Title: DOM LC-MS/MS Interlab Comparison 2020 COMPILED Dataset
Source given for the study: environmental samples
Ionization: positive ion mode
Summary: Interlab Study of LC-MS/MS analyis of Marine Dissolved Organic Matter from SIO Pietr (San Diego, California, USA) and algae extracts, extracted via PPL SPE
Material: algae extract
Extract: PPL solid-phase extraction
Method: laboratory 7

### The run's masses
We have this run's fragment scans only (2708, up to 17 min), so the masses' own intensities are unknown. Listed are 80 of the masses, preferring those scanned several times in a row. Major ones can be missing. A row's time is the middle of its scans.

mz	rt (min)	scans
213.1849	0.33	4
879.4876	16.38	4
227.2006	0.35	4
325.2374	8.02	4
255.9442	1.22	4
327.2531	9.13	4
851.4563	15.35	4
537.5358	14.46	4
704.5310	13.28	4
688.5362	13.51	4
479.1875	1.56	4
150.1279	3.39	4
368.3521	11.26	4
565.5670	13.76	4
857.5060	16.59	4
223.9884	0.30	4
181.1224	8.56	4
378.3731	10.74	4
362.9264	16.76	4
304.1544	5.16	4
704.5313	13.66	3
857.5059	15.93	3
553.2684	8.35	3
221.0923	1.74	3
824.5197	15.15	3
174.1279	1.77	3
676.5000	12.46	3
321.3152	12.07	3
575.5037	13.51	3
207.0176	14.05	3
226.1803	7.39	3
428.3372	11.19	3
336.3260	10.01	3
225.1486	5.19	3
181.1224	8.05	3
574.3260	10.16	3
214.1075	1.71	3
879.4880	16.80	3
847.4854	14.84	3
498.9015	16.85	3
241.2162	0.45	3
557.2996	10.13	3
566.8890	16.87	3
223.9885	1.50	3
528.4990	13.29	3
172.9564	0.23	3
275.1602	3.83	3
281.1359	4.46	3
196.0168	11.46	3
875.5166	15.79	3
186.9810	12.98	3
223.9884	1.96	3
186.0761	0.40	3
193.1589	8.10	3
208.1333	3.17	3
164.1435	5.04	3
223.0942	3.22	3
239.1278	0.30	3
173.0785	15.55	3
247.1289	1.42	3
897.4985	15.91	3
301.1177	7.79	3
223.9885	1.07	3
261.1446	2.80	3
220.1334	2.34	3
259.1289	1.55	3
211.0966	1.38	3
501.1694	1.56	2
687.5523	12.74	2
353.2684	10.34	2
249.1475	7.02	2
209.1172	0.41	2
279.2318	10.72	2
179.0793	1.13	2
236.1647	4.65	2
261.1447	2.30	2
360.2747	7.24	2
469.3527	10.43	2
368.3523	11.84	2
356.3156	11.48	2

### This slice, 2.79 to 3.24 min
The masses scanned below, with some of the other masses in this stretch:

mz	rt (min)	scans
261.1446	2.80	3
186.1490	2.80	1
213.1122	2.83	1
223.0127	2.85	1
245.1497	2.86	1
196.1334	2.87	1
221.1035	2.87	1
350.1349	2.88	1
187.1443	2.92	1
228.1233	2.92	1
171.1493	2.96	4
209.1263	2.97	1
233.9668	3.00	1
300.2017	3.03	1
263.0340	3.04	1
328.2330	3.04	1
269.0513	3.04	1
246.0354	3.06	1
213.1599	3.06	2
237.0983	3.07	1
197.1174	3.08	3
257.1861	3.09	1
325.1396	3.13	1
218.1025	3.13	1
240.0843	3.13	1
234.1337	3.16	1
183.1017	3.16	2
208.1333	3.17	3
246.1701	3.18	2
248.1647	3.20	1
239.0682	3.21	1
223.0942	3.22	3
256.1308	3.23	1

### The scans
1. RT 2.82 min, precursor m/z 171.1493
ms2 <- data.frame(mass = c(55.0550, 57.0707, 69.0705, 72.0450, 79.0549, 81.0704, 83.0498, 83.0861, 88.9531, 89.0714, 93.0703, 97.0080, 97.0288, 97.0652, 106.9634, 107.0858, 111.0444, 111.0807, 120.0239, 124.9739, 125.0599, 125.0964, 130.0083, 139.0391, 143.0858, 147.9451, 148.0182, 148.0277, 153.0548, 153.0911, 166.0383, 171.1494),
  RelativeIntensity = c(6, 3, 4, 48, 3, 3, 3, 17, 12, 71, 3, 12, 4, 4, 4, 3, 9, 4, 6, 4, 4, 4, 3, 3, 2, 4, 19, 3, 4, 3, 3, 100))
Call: Likely formula C9H18N2O ([M+H]+, ion C9H19N2O+). Estimated probability 0.89.
Chance of each structure for C9H18N2O [M+H]+:
34% 3-Cyclohexyl-1,1-dimethylurea, CN(C)C(=O)NC1CCCCC1
66% something else
Assigned peaks:
55.0550 C4H7+
57.0707 C4H9+
69.0705 C5H9+
72.0450 C3H6NO+ (loss of C6H13N)
83.0498 C5H7O+ (loss of C4H12N2)
83.0861 C6H11+ (loss of C3H8N2O)
89.0714 C3H9N2O+ (loss of C6H10)
93.0703 C7H9+
97.0652 C6H9O+ (loss of C3H10N2)
107.0858 C8H11+
111.0807 C7H11O+ (loss of C2H8N2)
125.0964 C8H13O+ (loss of CH6N2)
171.1494 precursor

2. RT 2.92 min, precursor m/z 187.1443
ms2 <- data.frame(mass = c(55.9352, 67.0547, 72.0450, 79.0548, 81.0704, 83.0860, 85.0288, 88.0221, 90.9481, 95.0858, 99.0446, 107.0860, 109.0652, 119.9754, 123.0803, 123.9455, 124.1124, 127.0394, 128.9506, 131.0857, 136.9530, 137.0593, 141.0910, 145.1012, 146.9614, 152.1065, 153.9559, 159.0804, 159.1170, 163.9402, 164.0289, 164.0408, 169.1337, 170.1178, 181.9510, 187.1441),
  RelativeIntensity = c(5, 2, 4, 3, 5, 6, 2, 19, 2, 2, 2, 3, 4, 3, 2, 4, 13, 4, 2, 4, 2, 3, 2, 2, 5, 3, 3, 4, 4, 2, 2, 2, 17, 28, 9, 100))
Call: Likely formula C9H18N2O2 ([M+H]+, ion C9H19N2O2+). Estimated probability 0.75.
Assigned peaks:
67.0547 C5H7+
72.0450 C3H6NO+
79.0548 C6H7+
81.0704 C6H9+
83.0860 C6H11+
85.0288 C4H5O2+
95.0858 C7H11+ (loss of C2H8N2O2)
99.0446 C5H7O2+ (loss of C4H12N2)
107.0860 C8H11+
109.0652 C7H9O+
123.0803 C8H11O+
124.1124 C8H14N+ (loss of CH5NO2)
141.0910 C8H13O2+ (loss of CH6N2)
152.1065 C9H14NO+ (loss of H2O + NH3)
169.1337 C9H17N2O+ (loss of H2O)
170.1178 C9H16NO2+ (loss of NH3)
187.1441 precursor

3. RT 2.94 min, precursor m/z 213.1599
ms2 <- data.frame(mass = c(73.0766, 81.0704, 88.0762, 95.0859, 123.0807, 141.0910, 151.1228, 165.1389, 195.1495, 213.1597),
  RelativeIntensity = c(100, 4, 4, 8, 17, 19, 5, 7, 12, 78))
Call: The ion is C11H21N2O2+. Estimated probability 0.99.
Assigned peaks:
73.0766 C3H9N2+
81.0704 C6H9+
95.0859 C7H11+
123.0807 C8H11O+ (loss of C3H10N2O)
141.0910 C8H13O2+ (loss of C3H8N2)
151.1228 C9H15N2+ (loss of C2H6O2)
165.1389 C10H17N2+ (loss of CH4O2)
195.1495 C11H19N2O+ (loss of H2O)
213.1597 precursor

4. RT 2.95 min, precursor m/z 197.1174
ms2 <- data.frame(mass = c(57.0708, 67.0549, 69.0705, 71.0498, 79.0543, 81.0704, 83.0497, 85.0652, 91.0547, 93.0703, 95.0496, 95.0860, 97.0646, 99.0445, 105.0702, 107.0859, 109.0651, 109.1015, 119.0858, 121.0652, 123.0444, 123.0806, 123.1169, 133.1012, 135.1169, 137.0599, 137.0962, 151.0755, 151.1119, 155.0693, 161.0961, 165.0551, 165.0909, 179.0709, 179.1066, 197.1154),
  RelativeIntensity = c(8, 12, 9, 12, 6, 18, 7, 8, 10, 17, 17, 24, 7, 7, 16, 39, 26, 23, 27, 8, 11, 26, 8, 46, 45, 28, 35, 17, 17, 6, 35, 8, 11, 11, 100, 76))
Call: Level 3: C11H16O3 | [M+H]+ | Loliolide or isomer | CC1(C)CC(O)CC2(C)OC(=O)C=C12. Belongs to Organoheterocyclic compounds > Benzofurans.
Assigned peaks:
79.0543 C6H7+
81.0704 C6H9+
83.0497 C5H7O+
91.0547 C7H7+
93.0703 C7H9+
95.0496 C6H7O+
95.0860 C7H11+
99.0445 C5H7O2+ (loss of C6H10O)
105.0702 C8H9+ (loss of C3H8O3)
107.0859 C8H11+ (loss of C3H6O3)
109.0651 C7H9O+ (loss of C4H8O2)
109.1015 C8H13+ (loss of C3H4O3)
119.0858 C9H11+ (loss of C2H6O3)
121.0652 C8H9O+ (loss of C3H8O2)
123.0444 C7H7O2+ (loss of C4H10O)
123.0806 C8H11O+ (loss of C3H6O2)
123.1169 C9H15+ (loss of C2H2O3)
133.1012 C10H13+ (loss of CH2O2 + H2O)
135.1169 C10H15+ (loss of CH2O3)
137.0599 C8H9O2+ (loss of C3H8O)
137.0962 C9H13O+ (loss of C2H4O2)
151.0755 C9H11O2+ (loss of C2H6O)
151.1119 C10H15O+ (loss of CH2O2)
161.0961 C11H13O+ (loss of 2 H2O)
179.1066 C11H15O2+ (loss of H2O)

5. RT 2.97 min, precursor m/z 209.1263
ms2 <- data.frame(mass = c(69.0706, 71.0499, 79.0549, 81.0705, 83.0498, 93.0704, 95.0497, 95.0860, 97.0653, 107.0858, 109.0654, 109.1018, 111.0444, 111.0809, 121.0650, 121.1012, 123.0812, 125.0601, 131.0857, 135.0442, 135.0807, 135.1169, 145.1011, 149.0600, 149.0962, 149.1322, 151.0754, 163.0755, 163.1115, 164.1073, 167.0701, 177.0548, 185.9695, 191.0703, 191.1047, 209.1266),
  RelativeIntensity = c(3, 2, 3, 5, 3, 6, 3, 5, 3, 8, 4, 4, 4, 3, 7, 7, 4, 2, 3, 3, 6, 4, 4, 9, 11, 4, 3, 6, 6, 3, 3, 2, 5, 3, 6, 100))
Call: Elutes with scan 2, and together they fit one molecule, C9H18N2O2, as [M+H]+ there and [M+Na]+ here. That would make the ion C9H18N2NaO2+.
Assigned peaks:
69.0706 C5H9+
71.0499 C4H7O+
79.0549 C6H7+
81.0705 C6H9+
83.0498 C5H7O+
93.0704 C7H9+
95.0497 C6H7O+
95.0860 C7H11+
97.0653 C6H9O+
107.0858 C8H11+
109.0654 C7H9O+
109.1018 C8H13+
111.0444 C6H7O2+
111.0809 C7H11O+ (loss of C2H7N2NaO)
121.0650 C8H9O+
121.1012 C9H13+
123.0812 C8H11O+
125.0601 C7H9O2+
135.0807 C9H11O+
209.1266 precursor

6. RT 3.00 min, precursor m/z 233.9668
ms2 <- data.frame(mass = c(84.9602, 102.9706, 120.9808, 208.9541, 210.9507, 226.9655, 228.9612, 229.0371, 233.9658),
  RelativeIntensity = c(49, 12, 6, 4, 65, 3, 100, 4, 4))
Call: Likely inorganic or metal-containing ion. Estimated probability 0.80.

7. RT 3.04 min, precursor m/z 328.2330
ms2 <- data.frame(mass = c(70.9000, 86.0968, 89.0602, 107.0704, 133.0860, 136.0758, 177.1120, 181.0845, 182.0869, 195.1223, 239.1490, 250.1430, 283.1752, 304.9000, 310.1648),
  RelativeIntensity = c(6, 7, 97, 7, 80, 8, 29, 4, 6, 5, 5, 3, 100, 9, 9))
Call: Tentatively CCOCCOCCOCCOCCOCCOCCO (C14H30O7, [M+NH4]+). Estimated probability 0.62. Likely class: Organooxygen compounds.
Chance of each structure for C14H30O7 [M+NH4]+:
62% CCOCCOCCOCCOCCOCCOCCO
38% something else
Assigned peaks:
89.0602 C4H9O2+
107.0704 C4H11O3+
133.0860 C6H13O3+
177.1120 C8H17O4+
195.1223 C8H19O5+
239.1490 C10H23O6+ (loss of C4H11NO)
283.1752 C12H27O7+ (loss of C2H7N)

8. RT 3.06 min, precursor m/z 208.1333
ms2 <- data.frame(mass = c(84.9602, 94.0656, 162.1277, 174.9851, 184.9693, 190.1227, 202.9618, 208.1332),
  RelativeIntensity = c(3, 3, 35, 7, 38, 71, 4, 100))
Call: The ion is C12H18NO2+. Estimated probability 1.00.
Assigned peaks:
162.1277 C11H16N+ (loss of CH2O2)
190.1227 C12H16NO+ (loss of H2O)
208.1332 precursor

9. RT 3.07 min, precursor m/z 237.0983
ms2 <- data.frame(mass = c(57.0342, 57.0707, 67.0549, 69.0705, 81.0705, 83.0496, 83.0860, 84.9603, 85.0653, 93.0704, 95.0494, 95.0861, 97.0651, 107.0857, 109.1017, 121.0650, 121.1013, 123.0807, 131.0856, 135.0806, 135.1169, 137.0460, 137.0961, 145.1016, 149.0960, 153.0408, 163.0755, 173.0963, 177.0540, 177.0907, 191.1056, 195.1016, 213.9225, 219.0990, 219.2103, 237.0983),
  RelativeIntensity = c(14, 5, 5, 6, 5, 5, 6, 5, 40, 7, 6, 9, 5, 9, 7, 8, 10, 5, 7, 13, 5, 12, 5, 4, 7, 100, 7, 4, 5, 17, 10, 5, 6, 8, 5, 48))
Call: Ion formula probably C10H13N4O3+. Estimated probability 0.65.
Assigned peaks:
57.0342 C3H5O+
57.0707 C4H9+
67.0549 C5H7+
69.0705 C5H9+
81.0705 C6H9+
83.0496 C5H7O+
83.0860 C6H11+
85.0653 C5H9O+
93.0704 C7H9+
95.0494 C6H7O+
95.0861 C7H11+
97.0651 C6H9O+
107.0857 C8H11+
109.1017 C8H13+
121.0650 C8H9O+
123.0807 C8H11O+
137.0460 C5H5N4O+
153.0408 C5H5N4O2+ (loss of C5H8O)
177.0907 C9H11N3O+•
237.0983 precursor

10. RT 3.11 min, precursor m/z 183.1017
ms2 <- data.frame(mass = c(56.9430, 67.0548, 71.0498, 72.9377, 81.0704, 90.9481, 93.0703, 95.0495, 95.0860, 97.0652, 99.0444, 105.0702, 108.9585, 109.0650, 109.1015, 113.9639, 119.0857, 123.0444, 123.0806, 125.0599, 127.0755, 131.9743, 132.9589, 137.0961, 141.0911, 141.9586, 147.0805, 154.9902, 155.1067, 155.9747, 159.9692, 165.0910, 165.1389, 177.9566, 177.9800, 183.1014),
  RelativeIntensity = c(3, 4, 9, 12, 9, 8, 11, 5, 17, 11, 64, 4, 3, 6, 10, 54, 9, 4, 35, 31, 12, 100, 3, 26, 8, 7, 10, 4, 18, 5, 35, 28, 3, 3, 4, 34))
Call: Ion formula probably C10H15O3+. Estimated probability 0.81.
Assigned peaks:
71.0498 C4H7O+
81.0704 C6H9+
93.0703 C7H9+ (loss of C3H6O3)
95.0495 C6H7O+ (loss of C4H8O2)
95.0860 C7H11+ (loss of C3H4O3)
97.0652 C6H9O+ (loss of C4H6O2)
99.0444 C5H7O2+ (loss of C5H8O)
109.0650 C7H9O+ (loss of C3H6O2)
109.1015 C8H13+ (loss of C2H2O3)
119.0857 C9H11+ (loss of CH2O2 + H2O)
123.0806 C8H11O+ (loss of C2H4O2)
125.0599 C7H9O2+ (loss of C3H6O)
127.0755 C7H11O2+ (loss of C3H4O)
137.0961 C9H13O+ (loss of CH2O2)
141.0911 C8H13O2+ (loss of C2H2O)
147.0805 C10H11O+ (loss of 2 H2O)
155.1067 C9H15O2+ (loss of CO)
165.0910 C10H13O2+ (loss of H2O)
183.1014 precursor

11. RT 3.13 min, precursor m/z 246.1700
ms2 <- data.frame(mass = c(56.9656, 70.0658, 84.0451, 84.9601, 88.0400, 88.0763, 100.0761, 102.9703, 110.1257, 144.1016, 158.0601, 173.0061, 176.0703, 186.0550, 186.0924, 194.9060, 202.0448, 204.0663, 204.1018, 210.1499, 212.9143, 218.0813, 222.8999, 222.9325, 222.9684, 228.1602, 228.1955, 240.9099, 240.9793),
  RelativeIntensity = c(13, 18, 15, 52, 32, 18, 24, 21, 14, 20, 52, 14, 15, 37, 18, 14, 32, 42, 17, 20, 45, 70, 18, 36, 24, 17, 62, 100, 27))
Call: The ion is C12H24NO4+. A better scan would help confirm this.

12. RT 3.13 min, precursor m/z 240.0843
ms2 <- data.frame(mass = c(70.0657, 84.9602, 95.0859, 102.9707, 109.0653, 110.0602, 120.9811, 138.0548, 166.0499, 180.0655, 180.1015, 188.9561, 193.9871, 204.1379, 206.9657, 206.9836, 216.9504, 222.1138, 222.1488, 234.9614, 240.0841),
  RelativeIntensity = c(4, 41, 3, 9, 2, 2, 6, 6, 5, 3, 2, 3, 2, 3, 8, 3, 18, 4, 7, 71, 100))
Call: The ion is C9H15NNaO5+. This ion alone may not settle the call.

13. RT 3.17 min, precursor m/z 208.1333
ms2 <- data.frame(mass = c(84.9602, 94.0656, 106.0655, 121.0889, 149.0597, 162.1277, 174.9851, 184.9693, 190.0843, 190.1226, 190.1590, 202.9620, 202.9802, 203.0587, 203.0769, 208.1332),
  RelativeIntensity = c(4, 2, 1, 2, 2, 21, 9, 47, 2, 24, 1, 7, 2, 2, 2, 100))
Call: The ion is C12H18NO2+. A better scan would help confirm this.

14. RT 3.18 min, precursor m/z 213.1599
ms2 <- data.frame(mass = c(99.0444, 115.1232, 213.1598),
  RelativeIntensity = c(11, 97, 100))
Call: The ion is C11H21N2O2+. Estimated probability 1.00.
Assigned peaks:
99.0444 C5H7O2+
115.1232 C6H15N2+ (loss of C5H6O2)
213.1598 precursor

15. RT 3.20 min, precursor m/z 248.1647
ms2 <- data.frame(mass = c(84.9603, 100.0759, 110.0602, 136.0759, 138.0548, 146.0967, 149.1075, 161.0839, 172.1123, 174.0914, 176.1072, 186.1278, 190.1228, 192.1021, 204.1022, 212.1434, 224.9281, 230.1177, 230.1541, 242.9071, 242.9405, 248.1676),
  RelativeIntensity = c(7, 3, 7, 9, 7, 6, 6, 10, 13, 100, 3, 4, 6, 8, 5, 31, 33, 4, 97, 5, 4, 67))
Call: Neutral losses: H2O to 230.1541, 2 H2O to 212.1434. By mass alone: 174.0914 C11H12NO+, 172.1123 C12H14N+, 146.0967 C10H12N+, 136.0759 C8H10NO+, 110.0602 C6H8NO+. No confident formula. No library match.

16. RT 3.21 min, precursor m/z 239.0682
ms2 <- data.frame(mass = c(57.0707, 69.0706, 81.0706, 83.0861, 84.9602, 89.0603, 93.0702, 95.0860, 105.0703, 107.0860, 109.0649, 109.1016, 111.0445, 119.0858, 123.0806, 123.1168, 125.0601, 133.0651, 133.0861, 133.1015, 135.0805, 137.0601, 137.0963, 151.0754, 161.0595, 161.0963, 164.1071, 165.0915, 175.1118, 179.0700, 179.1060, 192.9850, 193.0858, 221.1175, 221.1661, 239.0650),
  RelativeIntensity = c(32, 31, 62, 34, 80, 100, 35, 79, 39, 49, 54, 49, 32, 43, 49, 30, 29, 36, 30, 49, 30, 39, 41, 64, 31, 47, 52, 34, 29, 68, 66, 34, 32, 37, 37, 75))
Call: Ion formula probably C10H16KO4+. This ion alone may not settle the call. Estimated probability 0.66.
Assigned peaks:
57.0707 C4H9+
69.0706 C5H9+
81.0706 C6H9+
83.0861 C6H11+
89.0603 C4H9O2+
93.0702 C7H9+
95.0860 C7H11+
105.0703 C8H9+
107.0860 C8H11+
109.0649 C7H9O+
109.1016 C8H13+
111.0445 C6H7O2+
119.0858 C9H11+
123.0806 C8H11O+
125.0601 C7H9O2+
133.0651 C9H9O+
133.0861 C6H13O3+
135.0805 C9H11O+
137.0601 C8H9O2+
137.0963 C9H13O+
151.0754 C9H11O2+
165.0915 C10H13O2+

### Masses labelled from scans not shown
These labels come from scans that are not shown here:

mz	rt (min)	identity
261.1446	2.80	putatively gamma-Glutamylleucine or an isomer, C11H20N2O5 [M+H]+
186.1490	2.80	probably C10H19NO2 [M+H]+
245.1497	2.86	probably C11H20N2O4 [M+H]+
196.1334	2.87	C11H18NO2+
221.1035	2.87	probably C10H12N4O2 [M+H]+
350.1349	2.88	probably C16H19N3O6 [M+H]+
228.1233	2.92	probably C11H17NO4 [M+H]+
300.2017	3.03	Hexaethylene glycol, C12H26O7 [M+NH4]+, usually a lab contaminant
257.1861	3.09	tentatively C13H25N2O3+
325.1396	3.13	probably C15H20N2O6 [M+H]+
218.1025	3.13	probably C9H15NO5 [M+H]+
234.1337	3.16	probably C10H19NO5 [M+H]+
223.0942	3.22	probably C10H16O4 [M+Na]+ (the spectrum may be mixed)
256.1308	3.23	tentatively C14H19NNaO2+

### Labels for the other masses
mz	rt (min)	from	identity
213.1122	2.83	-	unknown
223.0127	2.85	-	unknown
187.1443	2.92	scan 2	probably C9H18N2O2 [M+H]+
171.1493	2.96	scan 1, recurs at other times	probably C9H18N2O [M+H]+ (perhaps background, or a peak's tail)
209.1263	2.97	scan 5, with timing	probably [M+Na]+ of the molecule that gives 187.1443 (C9H18N2O2)
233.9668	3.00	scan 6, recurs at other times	probably an inorganic or metal-containing ion (perhaps background, or a peak's tail)
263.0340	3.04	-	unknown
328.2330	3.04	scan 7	tentatively CCOCCOCCOCCOCCOCCOCCO, C14H30O7 [M+NH4]+, usually a lab contaminant
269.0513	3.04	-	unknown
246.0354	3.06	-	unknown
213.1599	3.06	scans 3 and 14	C11H21N2O2+
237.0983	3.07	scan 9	tentatively C10H13N4O3+
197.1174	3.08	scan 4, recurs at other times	tentatively Loliolide or an isomer, C11H16O3 [M+H]+ (perhaps background, or a peak's tail)
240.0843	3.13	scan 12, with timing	probably [M+Na]+ of the molecule that gives 218.1025 (C9H15NO5)
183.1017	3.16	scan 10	tentatively C10H15O3+
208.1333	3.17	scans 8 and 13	C12H18NO2+
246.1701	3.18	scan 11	probably C12H24NO4+
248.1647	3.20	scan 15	unknown
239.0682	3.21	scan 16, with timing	probably [M+K]+ of the molecule that gives 223.0942 (C10H16O4)

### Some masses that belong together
- At 2.92 min, 2 masses probably come from one molecule, C9H18N2O2: 187.1443 [M+H]+ and 209.1263 [M+Na]+.
- At 3.13 min, 2 masses probably come from one molecule, C9H15NO5: 218.1025 [M+H]+ and 240.0843 [M+Na]+.
- At 3.22 min, 2 masses probably come from one molecule, C10H16O4: 223.0942 [M+Na]+ and 239.0682 [M+K]+.